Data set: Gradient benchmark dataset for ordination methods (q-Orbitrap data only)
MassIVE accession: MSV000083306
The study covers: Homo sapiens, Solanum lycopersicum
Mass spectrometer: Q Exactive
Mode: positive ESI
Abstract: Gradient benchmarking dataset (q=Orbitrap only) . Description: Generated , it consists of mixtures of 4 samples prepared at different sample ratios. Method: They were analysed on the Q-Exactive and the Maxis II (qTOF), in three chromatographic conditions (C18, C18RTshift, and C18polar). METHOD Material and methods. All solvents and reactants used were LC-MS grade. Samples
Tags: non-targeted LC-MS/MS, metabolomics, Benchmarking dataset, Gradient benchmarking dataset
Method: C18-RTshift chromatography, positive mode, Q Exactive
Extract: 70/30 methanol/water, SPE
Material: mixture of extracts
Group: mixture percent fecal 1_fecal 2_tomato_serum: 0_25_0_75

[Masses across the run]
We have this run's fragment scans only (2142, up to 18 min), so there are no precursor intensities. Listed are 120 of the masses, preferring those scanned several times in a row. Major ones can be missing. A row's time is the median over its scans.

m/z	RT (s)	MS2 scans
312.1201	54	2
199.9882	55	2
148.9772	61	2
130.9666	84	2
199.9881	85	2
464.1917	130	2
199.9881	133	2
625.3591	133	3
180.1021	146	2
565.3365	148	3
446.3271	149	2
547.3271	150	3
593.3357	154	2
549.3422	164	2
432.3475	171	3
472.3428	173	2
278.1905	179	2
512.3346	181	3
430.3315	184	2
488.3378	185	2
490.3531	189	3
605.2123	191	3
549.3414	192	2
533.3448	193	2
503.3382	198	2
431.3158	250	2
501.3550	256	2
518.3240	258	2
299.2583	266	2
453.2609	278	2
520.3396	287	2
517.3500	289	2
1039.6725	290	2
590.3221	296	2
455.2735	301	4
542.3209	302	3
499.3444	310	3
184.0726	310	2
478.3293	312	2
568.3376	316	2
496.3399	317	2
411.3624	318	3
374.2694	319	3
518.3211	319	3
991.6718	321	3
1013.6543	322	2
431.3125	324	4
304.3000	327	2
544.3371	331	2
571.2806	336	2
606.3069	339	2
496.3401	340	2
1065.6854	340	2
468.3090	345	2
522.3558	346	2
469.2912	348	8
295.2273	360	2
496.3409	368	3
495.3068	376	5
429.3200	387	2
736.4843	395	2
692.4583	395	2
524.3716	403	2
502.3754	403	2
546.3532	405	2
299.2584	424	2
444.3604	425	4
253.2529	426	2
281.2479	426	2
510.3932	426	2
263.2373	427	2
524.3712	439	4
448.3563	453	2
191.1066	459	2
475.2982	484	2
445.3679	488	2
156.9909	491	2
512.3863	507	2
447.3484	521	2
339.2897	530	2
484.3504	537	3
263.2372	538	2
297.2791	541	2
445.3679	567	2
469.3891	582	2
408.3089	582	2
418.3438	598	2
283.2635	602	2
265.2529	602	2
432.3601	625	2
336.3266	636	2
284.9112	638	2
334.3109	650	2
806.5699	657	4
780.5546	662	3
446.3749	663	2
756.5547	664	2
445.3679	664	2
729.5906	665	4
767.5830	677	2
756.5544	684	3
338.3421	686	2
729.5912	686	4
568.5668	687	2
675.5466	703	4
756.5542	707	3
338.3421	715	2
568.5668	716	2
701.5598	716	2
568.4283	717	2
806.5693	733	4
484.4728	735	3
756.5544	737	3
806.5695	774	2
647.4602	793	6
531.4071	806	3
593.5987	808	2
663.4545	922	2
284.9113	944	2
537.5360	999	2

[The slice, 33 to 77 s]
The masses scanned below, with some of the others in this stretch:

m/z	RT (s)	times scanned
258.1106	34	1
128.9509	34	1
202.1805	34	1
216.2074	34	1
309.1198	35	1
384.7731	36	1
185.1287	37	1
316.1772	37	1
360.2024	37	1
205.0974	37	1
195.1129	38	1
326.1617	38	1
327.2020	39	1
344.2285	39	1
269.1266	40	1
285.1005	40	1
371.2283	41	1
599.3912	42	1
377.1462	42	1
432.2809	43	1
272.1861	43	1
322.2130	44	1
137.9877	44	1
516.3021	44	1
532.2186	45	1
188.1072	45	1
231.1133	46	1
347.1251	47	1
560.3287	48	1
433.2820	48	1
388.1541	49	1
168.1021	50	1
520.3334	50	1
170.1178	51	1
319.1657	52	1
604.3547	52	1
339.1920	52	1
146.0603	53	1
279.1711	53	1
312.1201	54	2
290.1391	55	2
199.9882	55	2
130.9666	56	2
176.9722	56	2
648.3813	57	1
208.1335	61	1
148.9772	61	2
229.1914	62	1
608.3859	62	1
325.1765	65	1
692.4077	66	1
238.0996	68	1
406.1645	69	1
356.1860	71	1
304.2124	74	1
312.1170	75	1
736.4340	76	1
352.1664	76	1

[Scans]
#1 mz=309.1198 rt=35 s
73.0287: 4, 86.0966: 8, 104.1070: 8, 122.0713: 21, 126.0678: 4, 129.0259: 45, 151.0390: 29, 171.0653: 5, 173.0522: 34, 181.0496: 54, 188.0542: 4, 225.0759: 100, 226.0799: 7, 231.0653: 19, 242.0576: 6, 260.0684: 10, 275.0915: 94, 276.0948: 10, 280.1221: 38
Small ions: 122.0713 C6H8N3+, 104.1070 C5H14NO+, 86.0966 C5H12N+. No confident formula. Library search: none.

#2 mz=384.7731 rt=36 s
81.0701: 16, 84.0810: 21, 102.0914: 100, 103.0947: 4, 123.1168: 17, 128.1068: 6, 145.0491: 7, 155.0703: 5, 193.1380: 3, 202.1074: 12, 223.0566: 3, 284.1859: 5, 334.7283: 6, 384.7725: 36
Small ions: 128.1068 C7H14NO+, 123.1168 C9H15+, 102.0914 C5H12NO+, 84.0810 C5H10N+, 81.0701 C6H9+. Possible markers: 84.0810 (lysine or pipecolate immonium). No confident formula. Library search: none.

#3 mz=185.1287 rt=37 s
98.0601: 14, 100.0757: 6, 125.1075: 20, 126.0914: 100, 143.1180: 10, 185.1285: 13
Likely N-[3-(2-oxopyrrolidin-1-yl)propyl]acetamide, CC(=O)NCCCN1CCCC1=O (C9H16N2O2, [M+H]+). Confidence 0.77. Class: Pyrrolidines.
Chance of each structure for C9H16N2O2 [M+H]+:
N-[3-(2-oxopyrrolidin-1-yl)propyl]acetamide, CC(=O)NCCCN1CCCC1=O, p=0.77
other, p=0.23
Fragment ions:
m/z 185.1285 precursor
m/z 143.1180 C7H15N2O+ loss of C2H2O
m/z 126.0914 C7H12NO+ from *CCCN1CCCC1=O
m/z 125.1075 C7H13N2+ loss of C2H4O2
m/z 100.0757 C5H10NO+ loss of C4H7NO
m/z 98.0601 C5H8NO+ loss of C4H9NO

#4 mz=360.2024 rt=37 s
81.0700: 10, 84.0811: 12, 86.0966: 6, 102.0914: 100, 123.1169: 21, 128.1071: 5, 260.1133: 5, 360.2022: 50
Ion C17H30NO7+, likely [M+H]+ of C17H29NO7; structure open. Confidence 0.89.
Chance of each structure for C17H29NO7 [M+H]+:
CC1(C)CC(OC(=O)CC(CC(=O)O)C(=O)O)CC(C)(C)N1CCO (in silico), p=0.13
other, p=0.87
Fragment ions:
m/z 360.2022 precursor
m/z 260.1133 C11H18NO6+
m/z 128.1071 C7H14NO+
m/z 123.1169 C9H15+
m/z 102.0914 C5H12NO+
m/z 86.0966 C5H12N+
m/z 84.0811 C5H10N+
m/z 81.0700 C6H9+

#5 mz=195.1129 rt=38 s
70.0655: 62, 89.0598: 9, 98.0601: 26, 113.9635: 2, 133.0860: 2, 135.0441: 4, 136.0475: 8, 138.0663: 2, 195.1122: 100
Tentatively O=C1C2CCCN2C(=O)C2CCCN12 or a related isomer (C10H14N2O2, [M+H]+). Confidence 0.61.
Fragment ions:
m/z 195.1122 precursor
m/z 135.0441 C8H7O2+ loss of C2H8N2
m/z 98.0601 C5H8NO+ loss of C5H7NO
m/z 70.0655 C4H8N+

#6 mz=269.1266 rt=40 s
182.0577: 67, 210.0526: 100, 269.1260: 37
Likely Hypaphorine, C[N+](C)(C)C(Cc1c[nH]c2ccccc12)C(=O)O (C14H18N2O2, [M+Na]+). Confidence 0.81.
Chance of each structure:
Hypaphorine, C[N+](C)(C)C(Cc1c[nH]c2ccccc12)C(=O)O as [M+Na]+, p=0.81
3-(1H-indol-3-yl)-2-(propylamino)propanoic acid, CCCNC(Cc1c[nH]c2ccccc12)C(=O)O as [M+Na]+, p=0.07
other, p=0.12
Fragment ions:
m/z 269.1260 precursor
m/z 210.0526 C11H9NNaO2+ loss of C3H9N
m/z 182.0577 C10H9NNaO+ loss of C4H9NO

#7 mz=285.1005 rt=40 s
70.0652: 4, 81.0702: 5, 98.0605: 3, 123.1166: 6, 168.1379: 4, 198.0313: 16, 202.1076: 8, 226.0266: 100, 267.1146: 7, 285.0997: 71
Elutes with scan 6, and together they fit one molecule, C14H18N2O2, as [M+Na]+ there and [M+K]+ here. The ion is then C14H18KN2O2+.
Fragment ions:
m/z 285.0997 precursor
m/z 226.0266 C11H9KNO2+ loss of C3H9N
m/z 198.0313 C10H9KNO+ loss of C4H9NO
m/z 123.1166 C9H15+
m/z 81.0702 C6H9+
m/z 70.0652 C4H8N+

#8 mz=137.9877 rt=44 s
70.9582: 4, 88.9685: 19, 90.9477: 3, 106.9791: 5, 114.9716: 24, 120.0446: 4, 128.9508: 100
Reads as inorganic or metal-containing ion. Confidence 0.80.

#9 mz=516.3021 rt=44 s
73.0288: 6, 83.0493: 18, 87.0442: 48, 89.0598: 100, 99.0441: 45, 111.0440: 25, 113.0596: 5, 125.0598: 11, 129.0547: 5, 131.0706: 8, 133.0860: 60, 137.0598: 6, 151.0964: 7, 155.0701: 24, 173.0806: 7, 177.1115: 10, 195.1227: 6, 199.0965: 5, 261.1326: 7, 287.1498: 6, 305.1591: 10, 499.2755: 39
Tentative composition C22H46NO12+. Confidence 0.69.
Chance of each structure for C22H42O12 [M+NH4]+:
OCCOCCOCCOCCOC1COC2C(OCCOCCOCCOCCO)COC12, p=0.28
O=C(CCCCC(=O)OCCOCCOCCOCCO)OCCOCCOCCOCCO, p=0.06
OCCOCCOCCOCCOCCOC1COC2C(OCCOCCOCCO)COC12 (in silico), p=0.03
other, p=0.63
Fragment ions:
m/z 499.2755 C22H43O12+ loss of NH3
m/z 261.1326 C12H21O6+
m/z 199.0965 C10H15O4+
m/z 195.1227 C8H19O5+
m/z 177.1115 C8H17O4+
m/z 173.0806 C8H13O4+
m/z 155.0701 C8H11O3+
m/z 151.0964 C6H15O4+
m/z 137.0598 C8H9O2+
m/z 133.0860 C6H13O3+
m/z 131.0706 C6H11O3+
m/z 129.0547 C6H9O3+
m/z 125.0598 C7H9O2+
m/z 113.0596 C6H9O2+
m/z 111.0440 C6H7O2+
m/z 99.0441 C5H7O2+
m/z 89.0598 C4H9O2+
m/z 87.0442 C4H7O2+
m/z 83.0493 C5H7O+
m/z 73.0288 C3H5O2+

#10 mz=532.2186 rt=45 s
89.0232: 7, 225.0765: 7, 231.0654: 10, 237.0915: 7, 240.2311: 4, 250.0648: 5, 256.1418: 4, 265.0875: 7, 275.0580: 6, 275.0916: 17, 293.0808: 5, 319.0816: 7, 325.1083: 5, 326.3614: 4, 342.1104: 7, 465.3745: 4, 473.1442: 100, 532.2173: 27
Precursor loses C3H9N to 473.1442. Small ions: 89.0232 C3H5O3+. No confident formula. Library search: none.

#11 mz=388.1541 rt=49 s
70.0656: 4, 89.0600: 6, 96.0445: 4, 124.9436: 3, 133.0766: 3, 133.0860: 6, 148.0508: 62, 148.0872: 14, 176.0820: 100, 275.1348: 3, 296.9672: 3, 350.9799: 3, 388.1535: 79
[M+H]+ of C19H22ClN5O2; best candidate, uncertain: 4'-hydroxytrazodone, O=c1n(CCCN2CCN(c3ccc(O)c(Cl)c3)CC2)nc2ccccn12. Confidence 0.62.
Chance of each structure for C19H22ClN5O2 [M+H]+:
4'-hydroxytrazodone, O=c1n(CCCN2CCN(c3ccc(O)c(Cl)c3)CC2)nc2ccccn12, p=0.62
O=c1n(CCC[N+]2([O-])CCN(c3cccc(Cl)c3)CC2)nc2ccccn12, p=0.04
other, p=0.34
Fragment ions:
m/z 388.1535 precursor
m/z 176.0820 C9H10N3O+
m/z 148.0872 C8H10N3+
m/z 148.0508 C7H6N3O+

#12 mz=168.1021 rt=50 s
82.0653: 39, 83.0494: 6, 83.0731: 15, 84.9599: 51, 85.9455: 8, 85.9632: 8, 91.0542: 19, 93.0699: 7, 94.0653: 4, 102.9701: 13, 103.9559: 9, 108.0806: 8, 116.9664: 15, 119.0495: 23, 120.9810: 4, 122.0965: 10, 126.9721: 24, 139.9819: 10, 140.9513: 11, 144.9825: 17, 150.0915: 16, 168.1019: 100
The ion is C9H14NO2+.

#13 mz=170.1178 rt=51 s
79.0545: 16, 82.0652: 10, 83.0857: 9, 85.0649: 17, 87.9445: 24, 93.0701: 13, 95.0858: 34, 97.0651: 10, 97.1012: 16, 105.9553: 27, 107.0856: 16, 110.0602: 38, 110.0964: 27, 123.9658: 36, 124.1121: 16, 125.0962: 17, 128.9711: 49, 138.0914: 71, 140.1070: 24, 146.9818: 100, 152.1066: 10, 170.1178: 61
The ion is C9H16NO2+. Confidence 0.99.
Fragment ions:
m/z 170.1178 precursor
m/z 152.1066 C9H14NO+ loss of H2O
m/z 140.1070 C8H14NO+ loss of CH2O
m/z 138.0914 C8H12NO+ loss of CH4O
m/z 125.0962 C8H13O+ loss of CH3NO
m/z 124.1121 C8H14N+ loss of CH2O2
m/z 110.0964 C7H12N+ loss of C2H4O2
m/z 110.0602 C6H8NO+ loss of C3H8O
m/z 107.0856 C8H11+ loss of CH5NO2
m/z 97.1012 C7H13+ loss of C2H3NO2
m/z 97.0651 C6H9O+ loss of C3H7NO
m/z 95.0858 C7H11+ loss of C2H5NO2
m/z 93.0701 C7H9+ loss of C2H7NO2
m/z 85.0649 C5H9O+ loss of C4H7NO
m/z 83.0857 C6H11+ loss of C3H5NO2
m/z 82.0652 C5H8N+ loss of C4H8O2
m/z 79.0545 C6H7+ loss of C3H9NO2

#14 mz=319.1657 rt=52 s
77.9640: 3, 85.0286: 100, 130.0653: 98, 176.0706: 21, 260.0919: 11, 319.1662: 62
Ion C17H23N2O4+, likely [M+H]+ of C17H22N2O4; structure open. Confidence 0.86.
Chance of each structure for C17H22N2O4 [M+H]+:
C[N+](C)(C)CC(CC(=O)[O-])OC(=O)Cc1c[nH]c2ccccc12, p=0.48
other, p=0.52
Fragment ions:
m/z 319.1662 precursor
m/z 260.0919 C14H14NO4+ loss of C3H9N
m/z 176.0706 C10H10NO2+
m/z 130.0653 C9H8N+
m/z 85.0286 C4H5O2+

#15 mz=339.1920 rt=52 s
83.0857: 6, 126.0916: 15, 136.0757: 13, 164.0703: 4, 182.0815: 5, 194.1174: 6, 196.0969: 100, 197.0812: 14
Formula C17H26N2O5 ([M+H]+), rings plus double bonds: 6. No structure assigned.
Fragment ions:
m/z 197.0812 C10H13O4+
m/z 196.0969 C10H14NO3+
m/z 194.1174 C11H16NO2+
m/z 182.0815 C9H12NO3+
m/z 164.0703 C9H10NO2+
m/z 136.0757 C8H10NO+
m/z 126.0916 C7H12NO+
m/z 83.0857 C6H11+

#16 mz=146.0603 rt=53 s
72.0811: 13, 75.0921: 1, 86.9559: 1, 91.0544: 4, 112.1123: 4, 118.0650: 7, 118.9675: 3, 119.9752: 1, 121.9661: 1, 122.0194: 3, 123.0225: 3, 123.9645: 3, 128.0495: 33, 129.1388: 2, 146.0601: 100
The ion is C9H8NO+. Confidence 0.99.
Fragment ions:
m/z 146.0601 precursor
m/z 128.0495 C9H6N+ loss of H2O
m/z 118.0650 C8H8N+ loss of CO
m/z 91.0544 C7H7+ loss of C2HNO

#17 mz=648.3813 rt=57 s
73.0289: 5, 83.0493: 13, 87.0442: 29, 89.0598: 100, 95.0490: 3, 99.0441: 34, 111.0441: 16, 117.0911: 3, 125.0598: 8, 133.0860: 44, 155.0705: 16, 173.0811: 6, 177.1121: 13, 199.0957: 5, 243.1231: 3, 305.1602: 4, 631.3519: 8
Ion C28H58NO15+, likely [M+NH4]+ of C28H54O15; structure open. Confidence 0.96.
Chance of each structure for C28H54O15 [M+NH4]+:
OCCOCCOCCOCCOCCOCCOC1COC2C(OCCOCCOCCOCCOCCO)COC12 (in silico), p=0.14
other, p=0.86
Fragment ions:
m/z 631.3519 C28H55O15+ loss of NH3
m/z 305.1602 C14H25O7+
m/z 199.0957 C10H15O4+
m/z 177.1121 C8H17O4+
m/z 173.0811 C8H13O4+
m/z 155.0705 C8H11O3+
m/z 133.0860 C6H13O3+
m/z 125.0598 C7H9O2+
m/z 111.0441 C6H7O2+
m/z 99.0441 C5H7O2+
m/z 89.0598 C4H9O2+
m/z 87.0442 C4H7O2+
m/z 83.0493 C5H7O+
m/z 73.0289 C3H5O2+

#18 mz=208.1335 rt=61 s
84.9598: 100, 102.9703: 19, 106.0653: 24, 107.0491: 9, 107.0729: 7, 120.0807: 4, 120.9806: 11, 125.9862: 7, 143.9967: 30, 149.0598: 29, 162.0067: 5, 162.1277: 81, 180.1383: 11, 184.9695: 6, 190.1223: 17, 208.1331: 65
Tentative composition C12H18NO2+. This spectrum alone may not be enough to confirm it. Confidence 0.84.
Fragment ions:
m/z 208.1331 precursor
m/z 190.1223 C12H16NO+ loss of H2O
m/z 180.1383 C11H18NO+ loss of CO
m/z 162.1277 C11H16N+ loss of CH2O2
m/z 149.0598 C9H9O2+ loss of C3H9N
m/z 120.0807 C8H10N+ loss of C4H8O2
m/z 107.0491 C7H7O+
m/z 106.0653 C7H8N+

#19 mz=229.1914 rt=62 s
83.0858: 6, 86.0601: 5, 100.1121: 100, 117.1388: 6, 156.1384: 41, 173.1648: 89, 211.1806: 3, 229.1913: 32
Ion C12H25N2O2+, likely [M+H]+ of C12H24N2O2; structure open. Confidence 0.99. Class: Carboxylic acids and derivatives.
Chance of each structure for C12H24N2O2 [M+H]+:
N-[6-(propanoylamino)hexyl]propanamide, CCC(=O)NCCCCCCNC(=O)CC, p=0.52
other, p=0.48
Fragment ions:
m/z 229.1913 precursor
m/z 173.1648 C9H21N2O+ loss of C3H4O
m/z 156.1384 C9H18NO+ loss of C3H7NO
m/z 117.1388 C6H17N2+
m/z 100.1121 C6H14N+
m/z 86.0601 C4H8NO+
m/z 83.0858 C6H11+

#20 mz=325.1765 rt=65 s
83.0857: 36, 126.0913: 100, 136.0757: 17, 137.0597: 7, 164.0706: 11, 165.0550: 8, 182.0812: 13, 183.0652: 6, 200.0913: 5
Tentative composition C16H25N2O5+. Confidence 0.58.
Fragment ions:
m/z 200.0913 C9H14NO4+
m/z 183.0652 C9H11O4+
m/z 182.0812 C9H12NO3+
m/z 165.0550 C9H9O3+
m/z 164.0706 C9H10NO2+
m/z 137.0597 C8H9O2+
m/z 136.0757 C8H10NO+
m/z 126.0913 C7H12NO+
m/z 83.0857 C6H11+

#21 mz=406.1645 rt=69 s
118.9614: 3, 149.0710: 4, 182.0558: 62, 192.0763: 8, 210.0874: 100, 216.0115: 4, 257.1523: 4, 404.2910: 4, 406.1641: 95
Tentative composition C19H25ClN5O3+. Confidence 0.57.
Fragment ions:
m/z 406.1641 precursor
m/z 210.0874 C9H12N3O3+
m/z 192.0763 C9H10N3O2+
m/z 182.0558 C7H8N3O3+

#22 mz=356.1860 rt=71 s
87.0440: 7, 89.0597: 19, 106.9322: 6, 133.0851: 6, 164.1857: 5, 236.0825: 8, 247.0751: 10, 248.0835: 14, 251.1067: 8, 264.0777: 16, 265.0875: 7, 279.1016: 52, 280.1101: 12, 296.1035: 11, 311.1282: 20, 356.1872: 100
Ion C21H26NO4+, likely [M]+ of C21H26NO4; structure open. Confidence 0.94. Class: Aporphines.
Chance of each structure for C21H26NO4 [M]+:
Xanthoplanine, COc1cc2c(cc1O)CC1c3c(cc(OC)c(OC)c3-2)CC[N+]1(C)C, p=0.21
Menisperine, COc1ccc2c(c1O)-c1c(OC)c(OC)cc3c1C(C2)[N+](C)(C)CC3, p=0.09
N-Methylcorydine, COc1cc2c3c(c1O)-c1c(ccc(OC)c1OC)CC3[N+](C)(C)CC2, p=0.09
COc1cc2c(cc1OC)-c1c(O)c(OC)cc3c1C(C2)[N+](C)(C)CC3, p=0.05
COc1cc2c(cc1O)-c1c(OC)c(OC)cc3c1C(C2)[N+](C)(C)CC3, p=0.03
other, p=0.53
Fragment ions:
m/z 356.1872 precursor
m/z 311.1282 C19H19O4+ loss of C2H7N
m/z 296.1035 C18H16O4+•
m/z 280.1101 C18H16O3+•
m/z 279.1016 C18H15O3+
m/z 251.1067 C17H15O2+
m/z 236.0825 C16H12O2+•
m/z 87.0440 C4H7O2+

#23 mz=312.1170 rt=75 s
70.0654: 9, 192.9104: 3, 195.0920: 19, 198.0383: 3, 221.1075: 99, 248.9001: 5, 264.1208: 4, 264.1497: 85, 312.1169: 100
Likely 6-piperazin-1-ylbenzo[b][1,4]benzothiazepine 11-oxide, O=S1c2ccccc2N=C(N2CCNCC2)c2ccccc21 (C17H17N3OS, [M+H]+). Confidence 0.76.
Chance of each structure for C17H17N3OS [M+H]+:
6-piperazin-1-ylbenzo[b][1,4]benzothiazepine 11-oxide, O=S1c2ccccc2N=C(N2CCNCC2)c2ccccc21, p=0.76
other, p=0.24
Fragment ions:
m/z 312.1169 precursor
m/z 264.1497 C17H18N3+ loss of OS
m/z 221.1075 C15H13N2+ loss of C2H5NOS
m/z 195.0920 C13H11N2+
m/z 70.0654 C4H8N+

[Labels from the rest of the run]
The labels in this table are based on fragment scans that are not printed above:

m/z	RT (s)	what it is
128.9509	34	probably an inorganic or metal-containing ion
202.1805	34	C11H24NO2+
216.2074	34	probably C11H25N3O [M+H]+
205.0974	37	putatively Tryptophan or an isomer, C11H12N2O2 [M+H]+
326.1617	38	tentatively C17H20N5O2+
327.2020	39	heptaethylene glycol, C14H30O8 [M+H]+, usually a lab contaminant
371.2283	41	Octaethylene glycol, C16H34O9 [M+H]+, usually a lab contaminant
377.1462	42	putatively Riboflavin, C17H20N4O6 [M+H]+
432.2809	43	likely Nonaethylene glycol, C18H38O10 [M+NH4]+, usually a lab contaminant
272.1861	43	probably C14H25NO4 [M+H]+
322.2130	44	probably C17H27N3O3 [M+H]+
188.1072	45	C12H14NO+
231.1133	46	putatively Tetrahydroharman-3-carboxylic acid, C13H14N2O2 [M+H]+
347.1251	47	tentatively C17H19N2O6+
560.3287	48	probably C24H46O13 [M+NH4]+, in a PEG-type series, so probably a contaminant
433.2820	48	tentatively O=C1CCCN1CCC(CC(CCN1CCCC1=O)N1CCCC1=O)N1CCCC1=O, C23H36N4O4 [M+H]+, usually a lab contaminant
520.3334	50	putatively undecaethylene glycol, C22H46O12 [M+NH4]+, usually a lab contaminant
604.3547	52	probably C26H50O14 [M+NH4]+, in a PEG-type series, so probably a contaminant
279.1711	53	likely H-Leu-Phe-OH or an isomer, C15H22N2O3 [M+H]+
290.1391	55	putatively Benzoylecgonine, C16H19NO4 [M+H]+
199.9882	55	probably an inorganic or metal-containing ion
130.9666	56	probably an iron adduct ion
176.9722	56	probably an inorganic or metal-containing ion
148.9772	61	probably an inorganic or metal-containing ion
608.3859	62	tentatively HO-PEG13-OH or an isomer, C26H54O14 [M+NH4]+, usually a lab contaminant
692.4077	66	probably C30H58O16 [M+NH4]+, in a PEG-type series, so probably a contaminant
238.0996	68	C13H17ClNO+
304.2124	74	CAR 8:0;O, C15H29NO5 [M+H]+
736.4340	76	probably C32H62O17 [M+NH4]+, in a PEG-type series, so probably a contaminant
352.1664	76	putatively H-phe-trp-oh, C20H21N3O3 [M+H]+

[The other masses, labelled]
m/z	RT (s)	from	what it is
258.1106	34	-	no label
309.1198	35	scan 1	no label
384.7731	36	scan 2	no label
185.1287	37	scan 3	likely N-[3-(2-oxopyrrolidin-1-yl)propyl]acetamide, C9H16N2O2 [M+H]+
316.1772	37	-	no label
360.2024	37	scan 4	probably C17H29NO7 [M+H]+
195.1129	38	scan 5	tentatively O=C1C2CCCN2C(=O)C2CCCN12 or an isomer, C10H14N2O2 [M+H]+
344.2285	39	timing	probably [M+NH4]+ of the molecule that gives 327.2020 (heptaethylene glycol), usually a lab contaminant
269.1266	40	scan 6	likely Hypaphorine, C14H18N2O2 [M+Na]+
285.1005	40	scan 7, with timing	probably [M+K]+ of the molecule that gives 269.1266 (likely Hypaphorine)
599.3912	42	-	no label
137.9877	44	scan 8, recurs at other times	probably an inorganic or metal-containing ion (perhaps background, or a peak's tail)
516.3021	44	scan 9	tentatively C22H46NO12+, in a PEG-type series, so probably a contaminant
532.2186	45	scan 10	no label
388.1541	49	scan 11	tentatively 4'-hydroxytrazodone, C19H22ClN5O2 [M+H]+
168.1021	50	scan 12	probably C9H14NO2+
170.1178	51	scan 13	C9H16NO2+
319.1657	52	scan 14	probably C17H22N2O4 [M+H]+
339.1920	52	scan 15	probably C17H26N2O5 [M+H]+
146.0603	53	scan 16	C9H8NO+
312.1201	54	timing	probably [M+Na]+ of the molecule that gives 290.1391 (putatively Benzoylecgonine)
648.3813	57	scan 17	probably C28H54O15 [M+NH4]+, in a PEG-type series, so probably a contaminant
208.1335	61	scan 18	tentatively C12H18NO2+
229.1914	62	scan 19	probably C12H24N2O2 [M+H]+
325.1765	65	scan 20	tentatively C16H25N2O5+
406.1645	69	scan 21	tentatively C19H25ClN5O3+
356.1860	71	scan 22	probably C21H26NO4 [M]+
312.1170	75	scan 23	likely 6-piperazin-1-ylbenzo[b][1,4]benzothiazepine 11-oxide, C17H17N3OS [M+H]+

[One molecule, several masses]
- At 39 s, 2 masses probably come from one molecule, heptaethylene glycol (C14H30O8), usually a lab contaminant: 327.2020 [M+H]+ and 344.2285 [M+NH4]+.
- At 40 s, 2 masses probably come from one molecule, likely Hypaphorine (C14H18N2O2): 269.1266 [M+Na]+ and 285.1005 [M+K]+.
- At 55 s, 2 masses probably come from one molecule, putatively Benzoylecgonine (C16H19NO4): 290.1391 [M+H]+ and 312.1201 [M+Na]+.